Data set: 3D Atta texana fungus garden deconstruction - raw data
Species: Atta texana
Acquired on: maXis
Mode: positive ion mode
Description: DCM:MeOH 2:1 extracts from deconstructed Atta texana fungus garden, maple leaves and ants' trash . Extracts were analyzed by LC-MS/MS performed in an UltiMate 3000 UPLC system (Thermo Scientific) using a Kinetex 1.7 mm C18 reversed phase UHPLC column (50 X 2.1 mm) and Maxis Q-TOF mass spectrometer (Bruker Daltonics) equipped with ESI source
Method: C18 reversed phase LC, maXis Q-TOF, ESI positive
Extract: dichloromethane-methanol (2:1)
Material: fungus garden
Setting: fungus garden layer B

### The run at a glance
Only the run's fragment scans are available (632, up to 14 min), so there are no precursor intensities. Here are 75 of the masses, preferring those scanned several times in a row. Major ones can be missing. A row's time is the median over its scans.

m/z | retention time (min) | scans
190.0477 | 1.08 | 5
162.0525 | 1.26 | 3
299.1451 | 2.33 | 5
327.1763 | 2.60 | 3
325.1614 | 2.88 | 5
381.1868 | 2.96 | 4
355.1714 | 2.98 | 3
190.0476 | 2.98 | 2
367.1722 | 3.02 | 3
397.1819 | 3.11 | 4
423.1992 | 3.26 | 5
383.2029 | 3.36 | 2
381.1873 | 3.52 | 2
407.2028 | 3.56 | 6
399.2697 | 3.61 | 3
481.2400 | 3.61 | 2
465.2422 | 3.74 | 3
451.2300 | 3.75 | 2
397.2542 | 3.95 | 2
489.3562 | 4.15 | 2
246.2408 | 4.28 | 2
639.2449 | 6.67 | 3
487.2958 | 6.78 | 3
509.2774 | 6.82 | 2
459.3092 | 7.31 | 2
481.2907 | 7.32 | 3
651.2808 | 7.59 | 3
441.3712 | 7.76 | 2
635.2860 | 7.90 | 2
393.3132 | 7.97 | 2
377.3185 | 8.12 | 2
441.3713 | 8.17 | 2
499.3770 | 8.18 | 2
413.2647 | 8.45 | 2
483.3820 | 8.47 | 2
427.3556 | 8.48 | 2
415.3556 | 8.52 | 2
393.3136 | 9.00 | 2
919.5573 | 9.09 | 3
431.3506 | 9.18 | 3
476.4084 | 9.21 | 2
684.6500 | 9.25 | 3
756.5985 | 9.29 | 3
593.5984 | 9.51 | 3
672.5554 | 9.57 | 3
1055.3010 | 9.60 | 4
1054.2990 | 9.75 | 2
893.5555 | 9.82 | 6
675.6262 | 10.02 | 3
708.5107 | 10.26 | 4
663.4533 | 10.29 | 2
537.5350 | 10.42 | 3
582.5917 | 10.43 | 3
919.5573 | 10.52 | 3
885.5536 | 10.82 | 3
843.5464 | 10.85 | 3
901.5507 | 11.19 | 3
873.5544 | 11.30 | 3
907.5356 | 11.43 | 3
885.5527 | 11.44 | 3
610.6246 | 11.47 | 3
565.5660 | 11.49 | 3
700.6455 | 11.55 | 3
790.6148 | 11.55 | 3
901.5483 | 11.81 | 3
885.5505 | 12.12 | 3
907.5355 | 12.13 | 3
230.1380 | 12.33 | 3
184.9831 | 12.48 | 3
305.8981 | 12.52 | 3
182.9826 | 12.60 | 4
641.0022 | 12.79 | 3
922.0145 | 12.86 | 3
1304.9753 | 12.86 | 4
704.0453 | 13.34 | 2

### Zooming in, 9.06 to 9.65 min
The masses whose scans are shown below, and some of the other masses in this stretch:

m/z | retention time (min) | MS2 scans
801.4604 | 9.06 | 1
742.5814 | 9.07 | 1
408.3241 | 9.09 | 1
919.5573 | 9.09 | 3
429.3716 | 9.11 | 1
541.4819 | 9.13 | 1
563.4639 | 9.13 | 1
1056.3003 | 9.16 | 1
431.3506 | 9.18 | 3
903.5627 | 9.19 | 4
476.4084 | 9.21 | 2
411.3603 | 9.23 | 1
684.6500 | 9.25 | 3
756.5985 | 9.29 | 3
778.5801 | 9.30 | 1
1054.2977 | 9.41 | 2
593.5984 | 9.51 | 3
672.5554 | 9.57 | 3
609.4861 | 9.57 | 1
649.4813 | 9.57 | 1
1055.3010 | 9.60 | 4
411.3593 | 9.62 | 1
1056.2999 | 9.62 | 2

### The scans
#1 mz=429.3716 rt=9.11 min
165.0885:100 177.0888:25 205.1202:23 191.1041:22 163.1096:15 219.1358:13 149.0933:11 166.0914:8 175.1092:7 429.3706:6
The ion is C29H49O2+. A better scan would help confirm this. Some main peaks are unassigned, so the spectrum may be mixed.

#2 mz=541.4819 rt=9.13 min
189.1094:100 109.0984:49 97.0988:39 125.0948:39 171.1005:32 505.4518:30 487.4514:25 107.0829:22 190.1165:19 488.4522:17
Tentative composition C33H65O5+. Some main peaks are unassigned, so the spectrum may be mixed.

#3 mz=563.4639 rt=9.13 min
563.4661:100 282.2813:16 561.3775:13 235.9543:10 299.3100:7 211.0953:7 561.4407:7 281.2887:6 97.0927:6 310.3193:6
Tentative composition C33H64NaO5+. Another ion of the same compound would help confirm this.

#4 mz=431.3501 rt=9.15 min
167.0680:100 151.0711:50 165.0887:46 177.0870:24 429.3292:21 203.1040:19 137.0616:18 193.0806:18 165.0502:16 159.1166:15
Tentative composition C28H47O3+. A better scan would help confirm this. Some main peaks are unassigned, so the spectrum may be mixed.

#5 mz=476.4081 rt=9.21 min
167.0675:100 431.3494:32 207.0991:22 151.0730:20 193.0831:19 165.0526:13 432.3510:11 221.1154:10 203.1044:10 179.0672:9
Tentative composition C30H54NO3+. A better scan would help confirm this. Some main peaks are unassigned, so the spectrum may be mixed.

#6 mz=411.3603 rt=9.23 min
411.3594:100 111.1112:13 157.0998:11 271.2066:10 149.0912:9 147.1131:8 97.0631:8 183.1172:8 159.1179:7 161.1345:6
Tentative composition C29H47O+. A better scan would help confirm this.

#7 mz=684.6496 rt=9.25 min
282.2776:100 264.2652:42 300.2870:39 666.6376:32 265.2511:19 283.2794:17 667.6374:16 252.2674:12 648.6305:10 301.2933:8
Likely the lipid Cer 42:0;O4 (C42H85NO5, [M+H]+). A better scan would help confirm this. Confidence 0.70.
Fragment ions: 666.6376 = C42H84NO4+ loss of H2O | 648.6305 = C42H82NO3+ loss of 2 H2O | 282.2776 = C18H36NO+ | 265.2511 = C18H33O+ | 252.2674 = C17H34N+

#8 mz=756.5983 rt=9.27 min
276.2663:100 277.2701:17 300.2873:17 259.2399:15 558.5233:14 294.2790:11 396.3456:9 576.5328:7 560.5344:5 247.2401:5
Tentative composition C43H82NO9+. Another ion of the same compound would help confirm this.

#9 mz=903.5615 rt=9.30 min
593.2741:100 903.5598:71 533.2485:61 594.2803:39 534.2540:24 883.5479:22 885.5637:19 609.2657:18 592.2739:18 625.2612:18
Tentative composition C55H75N4O7+. A better scan would help confirm this.

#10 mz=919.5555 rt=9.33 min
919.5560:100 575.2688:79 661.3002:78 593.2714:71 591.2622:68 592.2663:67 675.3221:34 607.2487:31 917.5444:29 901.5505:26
Tentative composition C55H75N4O8+. A better scan would help confirm this. Confidence 0.74.
Fragment ions: 919.5560 = C55H75N4O8+ precursor | 901.5505 = C55H73N4O7+ loss of H2O | 661.3002 = C39H41N4O6+ | 593.2714 = C32H39N3O8+• | 591.2622 = C35H35N4O5+ | 575.2688 = C37H37NO5+•

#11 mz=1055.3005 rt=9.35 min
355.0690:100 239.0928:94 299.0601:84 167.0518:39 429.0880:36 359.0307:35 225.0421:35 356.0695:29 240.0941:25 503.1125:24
Likely siloxane background ion. Confidence 0.95.

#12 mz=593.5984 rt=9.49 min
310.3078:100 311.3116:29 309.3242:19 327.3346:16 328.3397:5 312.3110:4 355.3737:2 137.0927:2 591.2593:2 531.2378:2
Tentative composition C38H77N2O2+. A better scan would help confirm this.

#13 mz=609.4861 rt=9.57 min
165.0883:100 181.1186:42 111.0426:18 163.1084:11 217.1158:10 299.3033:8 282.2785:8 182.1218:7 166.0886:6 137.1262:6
Tentative composition C40H65O4+. A better scan would help confirm this. Some main peaks are unassigned, so the spectrum may be mixed.

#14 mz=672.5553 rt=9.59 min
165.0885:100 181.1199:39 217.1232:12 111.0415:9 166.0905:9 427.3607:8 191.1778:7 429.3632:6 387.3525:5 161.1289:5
Tentative composition C42H74NO5+. A better scan would help confirm this. Some main peaks are unassigned, so the spectrum may be mixed.

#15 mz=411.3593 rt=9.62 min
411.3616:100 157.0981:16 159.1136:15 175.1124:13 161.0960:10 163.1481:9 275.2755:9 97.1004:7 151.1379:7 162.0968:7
Tentative composition C29H47O+. A better scan would help confirm this.

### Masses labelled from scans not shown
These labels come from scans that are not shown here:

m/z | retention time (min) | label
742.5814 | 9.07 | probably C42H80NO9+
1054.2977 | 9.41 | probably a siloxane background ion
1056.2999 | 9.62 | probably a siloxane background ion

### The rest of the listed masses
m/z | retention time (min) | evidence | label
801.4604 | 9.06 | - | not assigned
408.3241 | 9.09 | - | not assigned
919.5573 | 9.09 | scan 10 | tentatively C55H75N4O8+
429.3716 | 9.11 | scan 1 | probably C29H49O2+ (the spectrum may be mixed)
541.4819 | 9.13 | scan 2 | tentatively C33H65O5+ (the spectrum may be mixed)
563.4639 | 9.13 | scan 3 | tentatively C33H64NaO5+
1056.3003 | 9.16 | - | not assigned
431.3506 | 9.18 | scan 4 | tentatively C28H47O3+ (the spectrum may be mixed)
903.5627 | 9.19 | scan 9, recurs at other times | tentatively C55H75N4O7+ (perhaps background, or a peak's tail)
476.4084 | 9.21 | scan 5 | tentatively C30H54NO3+ (the spectrum may be mixed)
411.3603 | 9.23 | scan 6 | tentatively C29H47O+
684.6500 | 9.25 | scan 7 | likely Cer 42:0;O4, C42H85NO5 [M+H]+
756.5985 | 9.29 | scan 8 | tentatively C43H82NO9+
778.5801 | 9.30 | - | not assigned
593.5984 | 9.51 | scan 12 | tentatively C38H77N2O2+
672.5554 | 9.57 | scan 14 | tentatively C42H74NO5+ (the spectrum may be mixed)
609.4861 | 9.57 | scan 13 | tentatively C40H65O4+ (the spectrum may be mixed)
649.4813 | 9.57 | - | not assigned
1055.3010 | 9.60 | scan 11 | probably a siloxane background ion
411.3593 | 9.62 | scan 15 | tentatively C29H47O+